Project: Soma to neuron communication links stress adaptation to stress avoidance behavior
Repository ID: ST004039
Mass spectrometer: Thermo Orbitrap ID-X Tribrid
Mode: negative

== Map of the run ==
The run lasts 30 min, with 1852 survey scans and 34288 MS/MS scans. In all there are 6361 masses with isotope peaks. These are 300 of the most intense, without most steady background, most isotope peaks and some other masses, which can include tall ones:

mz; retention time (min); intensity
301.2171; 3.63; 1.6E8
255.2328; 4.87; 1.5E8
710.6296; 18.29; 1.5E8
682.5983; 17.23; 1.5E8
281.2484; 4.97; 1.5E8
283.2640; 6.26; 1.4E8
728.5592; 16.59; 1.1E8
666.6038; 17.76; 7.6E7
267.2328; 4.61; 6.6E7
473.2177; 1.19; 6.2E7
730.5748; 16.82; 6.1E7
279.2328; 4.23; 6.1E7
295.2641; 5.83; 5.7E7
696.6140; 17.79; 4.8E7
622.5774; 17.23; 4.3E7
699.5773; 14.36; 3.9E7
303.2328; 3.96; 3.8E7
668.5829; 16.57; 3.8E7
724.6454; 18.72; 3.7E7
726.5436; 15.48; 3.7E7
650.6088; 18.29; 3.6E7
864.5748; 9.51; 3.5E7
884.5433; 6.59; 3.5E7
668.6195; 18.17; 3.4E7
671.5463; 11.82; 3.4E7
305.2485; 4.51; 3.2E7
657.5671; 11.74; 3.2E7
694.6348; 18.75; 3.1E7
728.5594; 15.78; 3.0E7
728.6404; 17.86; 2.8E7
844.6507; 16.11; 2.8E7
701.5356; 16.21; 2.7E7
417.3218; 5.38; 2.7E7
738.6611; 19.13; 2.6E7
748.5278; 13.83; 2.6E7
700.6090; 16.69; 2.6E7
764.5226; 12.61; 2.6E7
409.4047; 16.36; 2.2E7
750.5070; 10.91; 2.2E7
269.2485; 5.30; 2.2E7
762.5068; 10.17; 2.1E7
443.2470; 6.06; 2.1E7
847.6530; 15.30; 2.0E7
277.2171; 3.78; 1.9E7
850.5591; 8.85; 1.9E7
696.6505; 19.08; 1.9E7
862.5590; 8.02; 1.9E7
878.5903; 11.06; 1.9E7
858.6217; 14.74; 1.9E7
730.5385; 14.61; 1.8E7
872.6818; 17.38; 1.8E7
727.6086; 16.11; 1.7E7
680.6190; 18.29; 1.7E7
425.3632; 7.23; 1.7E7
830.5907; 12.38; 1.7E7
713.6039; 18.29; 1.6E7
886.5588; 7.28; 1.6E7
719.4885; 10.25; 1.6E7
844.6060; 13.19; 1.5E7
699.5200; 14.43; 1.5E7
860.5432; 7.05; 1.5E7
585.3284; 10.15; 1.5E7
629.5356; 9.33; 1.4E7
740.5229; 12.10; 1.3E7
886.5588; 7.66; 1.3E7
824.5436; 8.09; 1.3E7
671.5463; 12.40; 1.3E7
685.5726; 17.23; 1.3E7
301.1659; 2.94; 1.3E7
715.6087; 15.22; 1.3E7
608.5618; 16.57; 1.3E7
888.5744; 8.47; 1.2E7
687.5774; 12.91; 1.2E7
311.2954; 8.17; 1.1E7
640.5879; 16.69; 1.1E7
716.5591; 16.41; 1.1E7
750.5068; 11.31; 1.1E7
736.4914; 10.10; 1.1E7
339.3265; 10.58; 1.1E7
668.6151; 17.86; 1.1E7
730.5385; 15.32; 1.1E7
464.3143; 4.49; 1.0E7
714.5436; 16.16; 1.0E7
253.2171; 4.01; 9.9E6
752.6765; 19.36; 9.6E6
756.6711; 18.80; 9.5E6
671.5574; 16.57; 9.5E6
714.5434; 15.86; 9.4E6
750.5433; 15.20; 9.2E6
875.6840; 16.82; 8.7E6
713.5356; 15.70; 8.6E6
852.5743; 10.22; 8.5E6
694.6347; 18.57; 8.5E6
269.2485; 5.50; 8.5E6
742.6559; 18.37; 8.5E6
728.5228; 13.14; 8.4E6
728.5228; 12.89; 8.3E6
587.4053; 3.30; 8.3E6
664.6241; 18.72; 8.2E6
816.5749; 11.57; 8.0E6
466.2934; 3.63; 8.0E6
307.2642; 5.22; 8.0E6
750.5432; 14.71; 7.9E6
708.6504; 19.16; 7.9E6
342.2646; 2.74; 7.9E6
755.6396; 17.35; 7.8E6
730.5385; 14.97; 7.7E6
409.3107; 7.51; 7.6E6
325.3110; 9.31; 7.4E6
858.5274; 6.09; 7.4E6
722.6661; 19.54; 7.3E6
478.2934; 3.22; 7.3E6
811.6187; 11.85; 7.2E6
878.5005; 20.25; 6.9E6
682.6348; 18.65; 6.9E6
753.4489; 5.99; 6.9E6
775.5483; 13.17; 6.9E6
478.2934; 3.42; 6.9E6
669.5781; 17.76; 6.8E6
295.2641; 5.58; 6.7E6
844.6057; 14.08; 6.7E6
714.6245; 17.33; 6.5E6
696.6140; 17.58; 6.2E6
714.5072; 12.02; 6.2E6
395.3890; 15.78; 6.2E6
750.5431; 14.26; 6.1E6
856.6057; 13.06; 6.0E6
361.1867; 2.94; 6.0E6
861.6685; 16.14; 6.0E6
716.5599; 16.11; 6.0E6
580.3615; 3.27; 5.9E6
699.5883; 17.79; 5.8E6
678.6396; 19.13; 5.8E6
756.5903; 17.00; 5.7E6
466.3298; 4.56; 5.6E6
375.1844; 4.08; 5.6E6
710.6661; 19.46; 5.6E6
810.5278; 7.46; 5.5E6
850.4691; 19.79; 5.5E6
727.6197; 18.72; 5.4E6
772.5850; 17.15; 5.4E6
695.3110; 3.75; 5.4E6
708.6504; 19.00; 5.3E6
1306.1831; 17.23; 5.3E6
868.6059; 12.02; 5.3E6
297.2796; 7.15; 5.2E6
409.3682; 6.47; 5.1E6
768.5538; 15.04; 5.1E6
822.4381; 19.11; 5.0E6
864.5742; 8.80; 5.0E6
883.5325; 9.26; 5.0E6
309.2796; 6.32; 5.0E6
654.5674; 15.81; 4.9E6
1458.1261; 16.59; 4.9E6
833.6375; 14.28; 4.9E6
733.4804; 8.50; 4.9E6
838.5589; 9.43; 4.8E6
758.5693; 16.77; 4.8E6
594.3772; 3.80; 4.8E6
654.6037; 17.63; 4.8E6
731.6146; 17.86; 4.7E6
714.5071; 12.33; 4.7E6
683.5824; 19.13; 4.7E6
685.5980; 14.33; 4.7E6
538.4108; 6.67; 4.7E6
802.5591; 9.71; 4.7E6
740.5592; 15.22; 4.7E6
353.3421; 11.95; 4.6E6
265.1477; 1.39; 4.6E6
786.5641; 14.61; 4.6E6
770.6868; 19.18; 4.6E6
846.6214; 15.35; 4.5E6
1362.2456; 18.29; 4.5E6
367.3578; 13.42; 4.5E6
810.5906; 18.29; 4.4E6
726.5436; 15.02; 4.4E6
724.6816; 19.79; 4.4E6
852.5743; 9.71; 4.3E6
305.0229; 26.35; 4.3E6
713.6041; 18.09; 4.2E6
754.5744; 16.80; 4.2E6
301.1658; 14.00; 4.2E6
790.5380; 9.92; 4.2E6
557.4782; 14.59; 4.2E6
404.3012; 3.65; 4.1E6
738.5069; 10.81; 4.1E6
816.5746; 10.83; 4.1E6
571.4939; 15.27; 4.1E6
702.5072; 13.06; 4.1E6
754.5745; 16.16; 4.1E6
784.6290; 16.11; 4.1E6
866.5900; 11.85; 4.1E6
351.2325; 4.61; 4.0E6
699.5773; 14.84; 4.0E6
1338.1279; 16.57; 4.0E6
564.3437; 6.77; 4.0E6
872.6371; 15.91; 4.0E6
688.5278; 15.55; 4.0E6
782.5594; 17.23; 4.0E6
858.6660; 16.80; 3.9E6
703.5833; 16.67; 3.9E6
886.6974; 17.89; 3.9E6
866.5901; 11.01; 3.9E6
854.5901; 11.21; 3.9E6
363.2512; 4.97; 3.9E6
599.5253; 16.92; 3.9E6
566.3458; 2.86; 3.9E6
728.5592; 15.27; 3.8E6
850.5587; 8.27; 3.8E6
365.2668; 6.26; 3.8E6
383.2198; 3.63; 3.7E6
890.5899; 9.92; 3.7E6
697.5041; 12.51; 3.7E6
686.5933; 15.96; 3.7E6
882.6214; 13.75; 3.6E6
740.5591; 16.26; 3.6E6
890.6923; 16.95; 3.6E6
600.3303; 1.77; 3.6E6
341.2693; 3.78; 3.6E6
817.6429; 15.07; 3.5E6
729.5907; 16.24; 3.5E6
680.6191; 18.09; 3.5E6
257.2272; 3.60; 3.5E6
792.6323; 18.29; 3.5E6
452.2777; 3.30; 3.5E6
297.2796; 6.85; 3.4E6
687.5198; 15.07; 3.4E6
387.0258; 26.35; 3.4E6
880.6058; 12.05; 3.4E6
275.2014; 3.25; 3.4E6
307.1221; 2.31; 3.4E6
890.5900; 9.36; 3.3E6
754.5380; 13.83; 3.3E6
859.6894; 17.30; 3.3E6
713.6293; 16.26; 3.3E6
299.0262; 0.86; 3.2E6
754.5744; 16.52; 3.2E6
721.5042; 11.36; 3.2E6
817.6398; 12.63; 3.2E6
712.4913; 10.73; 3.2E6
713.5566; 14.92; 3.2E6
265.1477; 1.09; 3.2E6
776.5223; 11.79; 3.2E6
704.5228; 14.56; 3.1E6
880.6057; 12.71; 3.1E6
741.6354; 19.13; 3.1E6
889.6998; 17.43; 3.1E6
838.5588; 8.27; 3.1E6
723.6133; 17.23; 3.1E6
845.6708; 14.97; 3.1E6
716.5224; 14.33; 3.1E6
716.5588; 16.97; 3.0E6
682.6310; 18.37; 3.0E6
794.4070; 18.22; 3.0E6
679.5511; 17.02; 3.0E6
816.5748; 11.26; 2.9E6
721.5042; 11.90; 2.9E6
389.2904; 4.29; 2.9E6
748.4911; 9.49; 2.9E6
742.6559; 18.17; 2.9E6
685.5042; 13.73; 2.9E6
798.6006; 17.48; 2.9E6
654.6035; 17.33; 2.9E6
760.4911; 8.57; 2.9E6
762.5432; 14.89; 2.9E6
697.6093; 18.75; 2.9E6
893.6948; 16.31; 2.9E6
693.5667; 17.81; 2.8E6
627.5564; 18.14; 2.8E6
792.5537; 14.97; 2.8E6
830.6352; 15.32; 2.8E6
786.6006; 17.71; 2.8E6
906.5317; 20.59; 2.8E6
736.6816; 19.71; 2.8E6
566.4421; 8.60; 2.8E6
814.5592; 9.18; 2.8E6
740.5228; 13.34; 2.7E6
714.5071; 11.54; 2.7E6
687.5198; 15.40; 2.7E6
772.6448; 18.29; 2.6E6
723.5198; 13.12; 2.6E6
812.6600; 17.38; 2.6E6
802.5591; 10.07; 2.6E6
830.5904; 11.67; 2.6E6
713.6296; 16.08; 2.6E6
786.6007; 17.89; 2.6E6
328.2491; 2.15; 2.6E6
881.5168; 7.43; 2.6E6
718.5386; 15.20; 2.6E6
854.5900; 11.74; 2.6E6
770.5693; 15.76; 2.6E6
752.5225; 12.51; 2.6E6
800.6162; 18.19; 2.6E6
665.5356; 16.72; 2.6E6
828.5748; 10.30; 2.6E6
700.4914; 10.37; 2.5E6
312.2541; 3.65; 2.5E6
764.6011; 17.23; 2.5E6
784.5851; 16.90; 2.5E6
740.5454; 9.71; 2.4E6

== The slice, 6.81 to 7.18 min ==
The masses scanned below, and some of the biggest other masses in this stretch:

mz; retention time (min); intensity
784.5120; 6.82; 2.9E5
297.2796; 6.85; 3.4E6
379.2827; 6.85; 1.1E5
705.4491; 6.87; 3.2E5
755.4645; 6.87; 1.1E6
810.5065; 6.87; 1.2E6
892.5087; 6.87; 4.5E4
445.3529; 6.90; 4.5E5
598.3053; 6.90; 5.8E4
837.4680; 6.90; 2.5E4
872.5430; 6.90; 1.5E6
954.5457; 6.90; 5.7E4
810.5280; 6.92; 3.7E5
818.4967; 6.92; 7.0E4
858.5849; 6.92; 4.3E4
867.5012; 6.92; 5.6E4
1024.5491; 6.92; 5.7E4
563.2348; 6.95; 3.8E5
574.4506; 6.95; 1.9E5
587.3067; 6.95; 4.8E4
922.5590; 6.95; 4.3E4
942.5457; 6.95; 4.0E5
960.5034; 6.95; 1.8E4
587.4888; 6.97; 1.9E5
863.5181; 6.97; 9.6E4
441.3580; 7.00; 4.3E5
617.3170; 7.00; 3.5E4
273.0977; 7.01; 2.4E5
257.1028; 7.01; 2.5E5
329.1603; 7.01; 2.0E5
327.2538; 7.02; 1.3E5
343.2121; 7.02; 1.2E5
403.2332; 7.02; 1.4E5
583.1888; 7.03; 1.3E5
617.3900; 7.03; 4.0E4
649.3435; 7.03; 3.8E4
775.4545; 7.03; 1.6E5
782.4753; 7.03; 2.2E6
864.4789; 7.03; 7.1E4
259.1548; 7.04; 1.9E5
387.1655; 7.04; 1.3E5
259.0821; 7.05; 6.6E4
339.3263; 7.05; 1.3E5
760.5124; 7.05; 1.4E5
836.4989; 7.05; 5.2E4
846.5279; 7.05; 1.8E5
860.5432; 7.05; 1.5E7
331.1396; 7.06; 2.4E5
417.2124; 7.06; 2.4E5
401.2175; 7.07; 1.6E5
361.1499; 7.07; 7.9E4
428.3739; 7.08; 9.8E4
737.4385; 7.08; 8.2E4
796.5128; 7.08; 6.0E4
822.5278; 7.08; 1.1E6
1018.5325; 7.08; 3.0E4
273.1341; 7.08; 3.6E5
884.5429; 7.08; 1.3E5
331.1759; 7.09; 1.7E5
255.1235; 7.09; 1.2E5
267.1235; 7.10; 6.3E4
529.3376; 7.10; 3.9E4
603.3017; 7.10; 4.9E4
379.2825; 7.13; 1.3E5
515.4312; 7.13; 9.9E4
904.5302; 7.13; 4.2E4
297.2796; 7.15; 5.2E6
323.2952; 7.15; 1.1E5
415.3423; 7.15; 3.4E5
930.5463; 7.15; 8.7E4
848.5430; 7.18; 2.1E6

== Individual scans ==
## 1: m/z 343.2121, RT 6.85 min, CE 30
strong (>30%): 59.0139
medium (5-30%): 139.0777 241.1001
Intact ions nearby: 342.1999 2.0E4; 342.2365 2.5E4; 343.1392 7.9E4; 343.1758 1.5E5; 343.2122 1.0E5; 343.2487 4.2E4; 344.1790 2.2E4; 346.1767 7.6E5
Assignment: Ion formula probably C18H31O6-. The spectrum may be mixed.
Annotated peaks: m/z 59.0139 C2H3O2-

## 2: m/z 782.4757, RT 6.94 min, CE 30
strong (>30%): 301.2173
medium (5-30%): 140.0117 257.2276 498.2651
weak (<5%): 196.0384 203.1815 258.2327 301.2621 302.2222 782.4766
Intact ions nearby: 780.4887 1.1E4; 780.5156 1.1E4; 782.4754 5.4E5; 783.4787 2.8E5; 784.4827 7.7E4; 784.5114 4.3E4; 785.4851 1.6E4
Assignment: Level 3: PE 20:5_20:5 | C45H70NO8P | [M-H]-. Chain lengths come from the fragments; sn-positions and double-bond positions are open.
Annotated peaks: m/z 140.0117 C2H7NO4P-; m/z 196.0384 C5H11NO5P-; m/z 257.2276 C19H29-; m/z 301.2173 C20H29O2-; m/z 782.4766 precursor

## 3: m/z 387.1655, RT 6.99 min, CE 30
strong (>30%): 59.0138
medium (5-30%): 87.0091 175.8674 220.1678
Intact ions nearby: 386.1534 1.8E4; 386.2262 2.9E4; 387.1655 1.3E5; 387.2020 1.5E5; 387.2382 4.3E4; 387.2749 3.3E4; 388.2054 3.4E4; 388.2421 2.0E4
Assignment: Ion formula probably C18H27O9-. The spectrum may be mixed.
Annotated peaks: m/z 59.0138 C2H3O2-; m/z 87.0091 C3H3O3-

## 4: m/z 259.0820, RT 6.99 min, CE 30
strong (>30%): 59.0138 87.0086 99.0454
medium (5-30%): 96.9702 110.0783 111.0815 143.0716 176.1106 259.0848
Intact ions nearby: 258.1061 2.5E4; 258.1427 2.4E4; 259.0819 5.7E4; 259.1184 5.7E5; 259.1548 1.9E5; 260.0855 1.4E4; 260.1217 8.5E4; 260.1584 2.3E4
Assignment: Composition C11H15O7-; not identified further.
Annotated peaks: m/z 59.0138 C2H3O2-; m/z 87.0086 C3H3O3-; m/z 99.0454 C5H7O2-; m/z 111.0815 C7H11O-; m/z 143.0716 C7H11O3-; m/z 259.0848 precursor

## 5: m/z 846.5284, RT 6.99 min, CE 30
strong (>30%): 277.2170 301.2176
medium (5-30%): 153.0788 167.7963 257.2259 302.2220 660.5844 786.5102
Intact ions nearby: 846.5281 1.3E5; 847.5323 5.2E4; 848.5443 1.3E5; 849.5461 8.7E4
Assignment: Level 3: PC 18:3_20:5 | C46H76NO8P | [M+HCOO]-. Double-bond positions are not determined.
Annotated peaks: m/z 277.2170 C18H29O2-; m/z 301.2176 C20H29O2-; m/z 660.5844 C46H76O2-•

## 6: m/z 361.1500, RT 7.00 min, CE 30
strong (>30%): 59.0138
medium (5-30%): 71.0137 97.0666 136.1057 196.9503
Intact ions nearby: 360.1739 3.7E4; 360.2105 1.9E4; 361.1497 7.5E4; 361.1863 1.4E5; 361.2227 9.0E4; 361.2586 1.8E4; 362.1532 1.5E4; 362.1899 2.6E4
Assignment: Ion formula probably C16H25O9-. The spectrum may be mixed.
Annotated peaks: m/z 59.0138 C2H3O2-; m/z 71.0137 C3H3O2-; m/z 97.0666 C6H9O-

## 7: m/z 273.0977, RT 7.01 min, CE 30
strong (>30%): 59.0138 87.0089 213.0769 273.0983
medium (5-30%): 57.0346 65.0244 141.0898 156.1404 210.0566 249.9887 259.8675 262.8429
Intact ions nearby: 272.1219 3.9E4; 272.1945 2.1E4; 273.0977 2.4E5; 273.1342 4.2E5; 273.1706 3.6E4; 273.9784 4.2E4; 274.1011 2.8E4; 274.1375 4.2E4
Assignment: Composition C12H17O7-; not identified further.
Annotated peaks: m/z 57.0346 C3H5O-; m/z 59.0138 C2H3O2-; m/z 65.0244 CH5O3-; m/z 87.0089 C3H3O3-; m/z 213.0769 C10H13O5-; m/z 273.0983 precursor

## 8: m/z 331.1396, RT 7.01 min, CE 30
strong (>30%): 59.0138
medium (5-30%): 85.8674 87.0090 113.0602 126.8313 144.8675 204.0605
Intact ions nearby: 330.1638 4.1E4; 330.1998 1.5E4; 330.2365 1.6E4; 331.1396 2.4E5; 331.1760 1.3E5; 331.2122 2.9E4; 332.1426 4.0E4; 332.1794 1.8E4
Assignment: Ion formula probably C15H23O8-.
Annotated peaks: m/z 59.0138 C2H3O2-; m/z 87.0090 C3H3O3-; m/z 113.0602 C6H9O2-

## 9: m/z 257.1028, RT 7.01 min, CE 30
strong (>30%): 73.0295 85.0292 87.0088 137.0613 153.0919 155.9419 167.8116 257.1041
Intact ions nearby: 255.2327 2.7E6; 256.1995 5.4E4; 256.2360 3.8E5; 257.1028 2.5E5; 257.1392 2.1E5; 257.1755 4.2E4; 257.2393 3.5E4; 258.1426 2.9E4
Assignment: Ion formula probably C12H17O6-. The spectrum may be mixed.
Annotated peaks: m/z 73.0295 C3H5O2-; m/z 85.0292 C4H5O2-; m/z 87.0088 C3H3O3-; m/z 137.0613 C8H9O2-; m/z 153.0919 C9H13O2-; m/z 257.1041 precursor

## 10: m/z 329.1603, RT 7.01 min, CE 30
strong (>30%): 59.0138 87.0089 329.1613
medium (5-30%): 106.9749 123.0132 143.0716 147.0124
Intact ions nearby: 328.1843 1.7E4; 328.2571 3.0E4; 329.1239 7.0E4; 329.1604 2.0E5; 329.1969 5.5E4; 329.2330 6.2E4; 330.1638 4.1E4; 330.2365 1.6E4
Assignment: Composition C16H25O7-; not identified further. A better scan would help confirm this.
Annotated peaks: m/z 59.0138 C2H3O2-; m/z 87.0089 C3H3O3-; m/z 143.0716 C7H11O3-; m/z 329.1613 precursor

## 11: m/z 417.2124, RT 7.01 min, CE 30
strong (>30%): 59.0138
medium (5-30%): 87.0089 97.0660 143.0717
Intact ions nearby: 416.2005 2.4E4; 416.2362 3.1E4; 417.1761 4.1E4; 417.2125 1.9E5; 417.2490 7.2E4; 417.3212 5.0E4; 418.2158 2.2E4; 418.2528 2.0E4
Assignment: Composition C20H33O9-; not identified further.
Annotated peaks: m/z 59.0138 C2H3O2-; m/z 87.0089 C3H3O3-; m/z 97.0660 C6H9O-; m/z 143.0717 C7H11O3-

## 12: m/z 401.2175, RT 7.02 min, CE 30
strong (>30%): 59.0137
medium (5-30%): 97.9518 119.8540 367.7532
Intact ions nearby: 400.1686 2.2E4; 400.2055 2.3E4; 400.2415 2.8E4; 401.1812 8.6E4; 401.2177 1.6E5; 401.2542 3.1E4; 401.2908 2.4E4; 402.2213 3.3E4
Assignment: Composition C20H33O8-; not identified further.
Annotated peaks: m/z 59.0137 C2H3O2-

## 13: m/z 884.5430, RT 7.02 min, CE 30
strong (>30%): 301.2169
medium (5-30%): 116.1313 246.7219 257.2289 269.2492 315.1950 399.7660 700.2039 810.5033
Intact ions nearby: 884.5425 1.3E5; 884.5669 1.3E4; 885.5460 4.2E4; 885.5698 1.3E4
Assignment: The fragments point to phosphatidylcholine: PC 20:5_20:5, C48H76NO8P, [M+CH3COO]-.
Annotated peaks: m/z 269.2492 C17H33O2-; m/z 301.2169 C20H29O2-; m/z 315.1950 C13H32O6P-

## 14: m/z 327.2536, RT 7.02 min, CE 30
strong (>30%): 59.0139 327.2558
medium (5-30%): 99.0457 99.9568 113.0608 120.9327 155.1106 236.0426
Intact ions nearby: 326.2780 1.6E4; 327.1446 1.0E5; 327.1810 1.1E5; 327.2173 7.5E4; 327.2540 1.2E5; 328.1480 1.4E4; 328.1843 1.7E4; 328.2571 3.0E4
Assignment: Composition C19H35O4-; not identified further.
Annotated peaks: m/z 59.0139 C2H3O2-; m/z 99.0457 C5H7O2-; m/z 113.0608 C6H9O2-; m/z 327.2558 precursor

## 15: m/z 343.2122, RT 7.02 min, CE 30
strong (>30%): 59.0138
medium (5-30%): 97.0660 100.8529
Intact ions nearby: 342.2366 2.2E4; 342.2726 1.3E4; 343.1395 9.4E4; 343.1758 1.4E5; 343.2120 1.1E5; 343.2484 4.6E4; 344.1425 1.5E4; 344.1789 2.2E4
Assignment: Composition C18H31O6-; not identified further.
Annotated peaks: m/z 59.0138 C2H3O2-; m/z 97.0660 C6H9O-

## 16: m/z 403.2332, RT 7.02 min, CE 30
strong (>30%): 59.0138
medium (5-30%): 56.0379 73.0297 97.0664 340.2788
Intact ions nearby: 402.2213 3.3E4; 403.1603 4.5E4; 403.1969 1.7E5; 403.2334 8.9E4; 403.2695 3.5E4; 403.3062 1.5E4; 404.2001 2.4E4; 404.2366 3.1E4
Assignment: Composition C20H35O8-; not identified further.
Annotated peaks: m/z 59.0138 C2H3O2-; m/z 73.0297 C3H5O2-; m/z 97.0664 C6H9O-

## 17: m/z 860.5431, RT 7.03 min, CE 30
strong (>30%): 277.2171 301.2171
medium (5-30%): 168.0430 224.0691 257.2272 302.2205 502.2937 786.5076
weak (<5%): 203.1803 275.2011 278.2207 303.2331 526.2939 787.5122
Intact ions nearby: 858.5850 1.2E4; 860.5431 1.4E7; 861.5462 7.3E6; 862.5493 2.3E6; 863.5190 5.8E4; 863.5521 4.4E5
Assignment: Lipid: PC 18:3_20:5 (C46H76NO8P, [M+CH3COO]-).
Annotated peaks: m/z 168.0430 C4H11NO4P-; m/z 224.0691 C7H15NO5P-; m/z 257.2272 C19H29-; m/z 277.2171 C18H29O2-; m/z 301.2171 C20H29O2-; m/z 502.2937 C25H45NO7P-; m/z 786.5076 C45H73NO8P-

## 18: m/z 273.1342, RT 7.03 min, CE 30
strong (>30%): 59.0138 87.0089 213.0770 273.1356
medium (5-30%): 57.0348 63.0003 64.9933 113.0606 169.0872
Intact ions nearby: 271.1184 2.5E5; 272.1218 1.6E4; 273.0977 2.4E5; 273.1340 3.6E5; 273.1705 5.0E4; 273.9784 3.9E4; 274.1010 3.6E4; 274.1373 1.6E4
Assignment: Composition C13H21O6-; not identified further.
Annotated peaks: m/z 57.0348 C3H5O-; m/z 59.0138 C2H3O2-; m/z 87.0089 C3H3O3-; m/z 113.0606 C6H9O2-; m/z 169.0872 C9H13O3-; m/z 213.0770 C10H13O5-; m/z 273.1356 precursor

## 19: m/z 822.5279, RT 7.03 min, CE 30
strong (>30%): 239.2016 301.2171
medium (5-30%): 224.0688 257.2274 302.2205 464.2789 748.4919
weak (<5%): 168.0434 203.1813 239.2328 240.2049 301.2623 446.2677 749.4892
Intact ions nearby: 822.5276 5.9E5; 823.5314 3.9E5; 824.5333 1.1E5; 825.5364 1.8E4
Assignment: The fragments point to phosphatidylcholine: PC 15:1_20:5, C43H74NO8P, [M+CH3COO]-. Chain lengths come from the fragments; sn-positions and double-bond positions are open.
Annotated peaks: m/z 168.0434 C4H11NO4P-; m/z 224.0688 C7H15NO5P-; m/z 239.2016 C15H27O2-; m/z 257.2274 C19H29-; m/z 301.2171 C20H29O2-; m/z 464.2789 C22H43NO7P-; m/z 748.4919 C42H71NO8P-

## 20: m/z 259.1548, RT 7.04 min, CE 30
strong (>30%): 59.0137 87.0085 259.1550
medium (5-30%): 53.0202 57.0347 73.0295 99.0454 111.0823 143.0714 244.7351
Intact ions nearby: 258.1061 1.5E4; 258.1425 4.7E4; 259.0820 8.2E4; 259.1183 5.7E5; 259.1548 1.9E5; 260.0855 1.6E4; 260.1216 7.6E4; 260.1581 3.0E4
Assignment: Composition C13H23O5-; not identified further.
Annotated peaks: m/z 57.0347 C3H5O-; m/z 59.0137 C2H3O2-; m/z 73.0295 C3H5O2-; m/z 87.0085 C3H3O3-; m/z 99.0454 C5H7O2-; m/z 111.0823 C7H11O-; m/z 143.0714 C7H11O3-; m/z 259.1550 precursor

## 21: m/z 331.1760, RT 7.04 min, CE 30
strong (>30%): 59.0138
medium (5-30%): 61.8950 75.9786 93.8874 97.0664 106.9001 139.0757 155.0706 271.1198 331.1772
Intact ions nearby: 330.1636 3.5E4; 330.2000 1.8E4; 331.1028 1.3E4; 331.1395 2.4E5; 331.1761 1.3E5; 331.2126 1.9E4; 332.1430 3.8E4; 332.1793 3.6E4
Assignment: Composition C16H27O7-; not identified further. A better scan would help confirm this. The spectrum may be mixed.
Annotated peaks: m/z 59.0138 C2H3O2-; m/z 97.0664 C6H9O-; m/z 139.0757 C8H11O2-; m/z 155.0706 C8H11O3-; m/z 331.1772 precursor

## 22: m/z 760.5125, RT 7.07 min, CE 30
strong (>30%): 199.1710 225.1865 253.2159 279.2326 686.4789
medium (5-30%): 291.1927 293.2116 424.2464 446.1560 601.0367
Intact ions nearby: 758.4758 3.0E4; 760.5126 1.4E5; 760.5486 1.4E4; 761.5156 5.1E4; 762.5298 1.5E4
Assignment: PC 30:2, C38H72NO8P, [M+CH3COO]-; phosphatidylcholine by its class-specific fragments.
Annotated peaks: m/z 199.1710 C12H23O2-; m/z 225.1865 C14H25O2-; m/z 279.2326 C18H31O2-; m/z 293.2116 C18H29O3-; m/z 424.2464 C19H39NO7P-

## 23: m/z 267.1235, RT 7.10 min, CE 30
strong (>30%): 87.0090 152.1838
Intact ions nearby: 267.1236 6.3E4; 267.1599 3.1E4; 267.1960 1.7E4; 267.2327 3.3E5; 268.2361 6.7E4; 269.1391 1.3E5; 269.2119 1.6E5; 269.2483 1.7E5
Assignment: Composition C14H19O5-; not identified further. Another ion of the same compound would help confirm this.
Annotated peaks: m/z 87.0090 C3H3O3-

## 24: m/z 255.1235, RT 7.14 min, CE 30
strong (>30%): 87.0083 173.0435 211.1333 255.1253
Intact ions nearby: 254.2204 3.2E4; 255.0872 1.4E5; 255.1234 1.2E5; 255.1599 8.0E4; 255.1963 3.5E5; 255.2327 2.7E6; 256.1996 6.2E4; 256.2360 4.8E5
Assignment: Composition C13H19O5-; not identified further.
Annotated peaks: m/z 87.0083 C3H3O3-; m/z 211.1333 C12H19O3-; m/z 255.1253 precursor

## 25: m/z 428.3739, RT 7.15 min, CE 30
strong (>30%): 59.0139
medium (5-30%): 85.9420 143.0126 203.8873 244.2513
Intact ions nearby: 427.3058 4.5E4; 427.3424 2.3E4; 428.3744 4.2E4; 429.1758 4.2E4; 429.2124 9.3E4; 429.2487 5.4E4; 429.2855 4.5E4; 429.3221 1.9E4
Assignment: Ion formula probably C25H50NO4-.

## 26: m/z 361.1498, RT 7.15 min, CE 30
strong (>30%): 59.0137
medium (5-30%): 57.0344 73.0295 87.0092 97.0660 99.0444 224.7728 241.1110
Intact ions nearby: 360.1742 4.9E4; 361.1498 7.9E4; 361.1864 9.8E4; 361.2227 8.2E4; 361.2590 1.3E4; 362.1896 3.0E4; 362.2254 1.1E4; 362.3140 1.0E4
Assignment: Composition C16H25O9-; not identified further.
Annotated peaks: m/z 57.0344 C3H5O-; m/z 59.0137 C2H3O2-; m/z 73.0295 C3H5O2-; m/z 87.0092 C3H3O3-; m/z 97.0660 C6H9O-; m/z 99.0444 C5H7O2-

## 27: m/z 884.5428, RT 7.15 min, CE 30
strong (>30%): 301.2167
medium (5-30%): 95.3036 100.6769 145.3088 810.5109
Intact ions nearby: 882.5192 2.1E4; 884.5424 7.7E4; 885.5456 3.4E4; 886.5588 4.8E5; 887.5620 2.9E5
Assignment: Tentatively the lipid PC 40:10 (C48H76NO8P, [M+CH3COO]-). A better scan would help confirm this.
Annotated peaks: m/z 301.2167 C20H29O2-

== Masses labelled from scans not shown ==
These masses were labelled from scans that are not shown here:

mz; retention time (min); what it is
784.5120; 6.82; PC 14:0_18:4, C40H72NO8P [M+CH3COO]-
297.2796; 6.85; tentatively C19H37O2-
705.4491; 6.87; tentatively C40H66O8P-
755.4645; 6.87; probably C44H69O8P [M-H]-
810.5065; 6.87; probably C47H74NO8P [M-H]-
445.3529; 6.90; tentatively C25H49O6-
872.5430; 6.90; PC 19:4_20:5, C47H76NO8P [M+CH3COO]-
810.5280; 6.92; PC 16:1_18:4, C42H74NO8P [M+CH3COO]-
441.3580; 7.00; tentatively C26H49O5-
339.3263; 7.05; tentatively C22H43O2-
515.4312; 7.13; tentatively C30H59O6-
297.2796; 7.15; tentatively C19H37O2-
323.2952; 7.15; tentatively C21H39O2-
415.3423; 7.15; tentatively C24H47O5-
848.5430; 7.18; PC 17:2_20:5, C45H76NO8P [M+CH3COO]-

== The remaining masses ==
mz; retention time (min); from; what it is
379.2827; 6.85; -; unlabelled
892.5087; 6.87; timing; probably [M-H+CH3COONa]- of the molecule that gives 810.5065 (C47H74NO8P)
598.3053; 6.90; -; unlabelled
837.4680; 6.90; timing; probably [M-H+CH3COONa]- of the molecule that gives 755.4645 (C44H69O8P)
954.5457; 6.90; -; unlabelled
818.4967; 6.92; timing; probably [M-H+HCOONa]- of the molecule that gives 810.5280 (PC 16:1_18:4)
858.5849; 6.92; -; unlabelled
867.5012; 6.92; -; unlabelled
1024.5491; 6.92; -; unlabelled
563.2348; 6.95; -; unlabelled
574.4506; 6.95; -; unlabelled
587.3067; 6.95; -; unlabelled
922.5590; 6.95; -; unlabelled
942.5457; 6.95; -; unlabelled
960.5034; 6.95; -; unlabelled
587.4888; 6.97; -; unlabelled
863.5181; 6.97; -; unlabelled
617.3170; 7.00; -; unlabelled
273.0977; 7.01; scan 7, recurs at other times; C12H17O7- (perhaps background, or a peak's tail)
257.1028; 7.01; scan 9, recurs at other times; tentatively C12H17O6- (the spectrum may be mixed) (perhaps background, or a peak's tail)
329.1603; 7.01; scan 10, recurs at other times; probably C16H25O7- (perhaps background, or a peak's tail)
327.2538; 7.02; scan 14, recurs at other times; C19H35O4- (perhaps background, or a peak's tail)
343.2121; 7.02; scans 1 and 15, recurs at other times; tentatively C18H31O6- (the spectrum may be mixed) (perhaps background, or a peak's tail)
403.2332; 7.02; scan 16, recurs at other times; C20H35O8- (perhaps background, or a peak's tail)
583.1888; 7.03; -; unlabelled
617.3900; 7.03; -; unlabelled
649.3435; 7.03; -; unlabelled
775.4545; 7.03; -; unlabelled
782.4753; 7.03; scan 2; PE 20:5_20:5, C45H70NO8P [M-H]-
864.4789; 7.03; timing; probably [M-H+CH3COONa]- of the molecule that gives 782.4753 (PE 20:5_20:5)
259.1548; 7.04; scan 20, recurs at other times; C13H23O5- (perhaps background, or a peak's tail)
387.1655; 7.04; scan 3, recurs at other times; tentatively C18H27O9- (the spectrum may be mixed) (perhaps background, or a peak's tail)
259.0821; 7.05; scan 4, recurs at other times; C11H15O7- (perhaps background, or a peak's tail)
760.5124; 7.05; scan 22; PC 30:2, C38H72NO8P [M+CH3COO]-
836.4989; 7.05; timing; probably [M+Cl]- of the molecule that gives 860.5432 (PC 18:3_20:5)
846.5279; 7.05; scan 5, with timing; probably [M+HCOO]- of the molecule that gives 860.5432 (PC 18:3_20:5)
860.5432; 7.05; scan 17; PC 18:3_20:5, C46H76NO8P [M+CH3COO]-
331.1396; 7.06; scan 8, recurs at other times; tentatively C15H23O8- (perhaps background, or a peak's tail)
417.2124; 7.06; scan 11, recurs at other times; C20H33O9- (perhaps background, or a peak's tail)
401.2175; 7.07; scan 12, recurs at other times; C20H33O8- (perhaps background, or a peak's tail)
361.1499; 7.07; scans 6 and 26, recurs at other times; tentatively C16H25O9- (the spectrum may be mixed) (perhaps background, or a peak's tail)
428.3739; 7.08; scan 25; tentatively C25H50NO4-
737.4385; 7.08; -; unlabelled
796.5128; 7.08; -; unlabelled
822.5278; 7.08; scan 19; PC 15:1_20:5, C43H74NO8P [M+CH3COO]-
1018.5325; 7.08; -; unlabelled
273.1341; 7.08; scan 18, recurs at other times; C13H21O6- (perhaps background, or a peak's tail)
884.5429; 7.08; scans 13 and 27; PC 20:5_20:5, C48H76NO8P [M+CH3COO]-
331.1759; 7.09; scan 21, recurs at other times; probably C16H27O7- (the spectrum may be mixed) (perhaps background, or a peak's tail)
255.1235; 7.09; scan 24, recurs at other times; C13H19O5- (perhaps background, or a peak's tail)
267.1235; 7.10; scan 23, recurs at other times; probably C14H19O5- (perhaps background, or a peak's tail)
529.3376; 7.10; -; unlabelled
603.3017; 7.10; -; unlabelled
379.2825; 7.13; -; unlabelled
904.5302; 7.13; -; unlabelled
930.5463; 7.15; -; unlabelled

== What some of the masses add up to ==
- At 6.87 min, 2 masses probably come from one molecule, C47H74NO8P: 810.5065 [M-H]- and 892.5087 [M-H+CH3COONa]-.
- At 6.87 min, 2 masses probably come from one molecule, C44H69O8P: 755.4645 [M-H]- and 837.4680 [M-H+CH3COONa]-.
- At 6.92 min, 2 masses probably come from one molecule, PC 16:1_18:4 (C42H74NO8P): 810.5280 [M+CH3COO]- and 818.4967 [M-H+HCOONa]-.
- At 7.03 min, 2 masses probably come from one molecule, PE 20:5_20:5 (C45H70NO8P): 782.4753 [M-H]- and 864.4789 [M-H+CH3COONa]-.
- At 7.05 min, 3 masses probably come from one molecule, PC 18:3_20:5 (C46H76NO8P): 860.5432 [M+CH3COO]-, 846.5279 [M+HCOO]- and 836.4989 [M+Cl]-.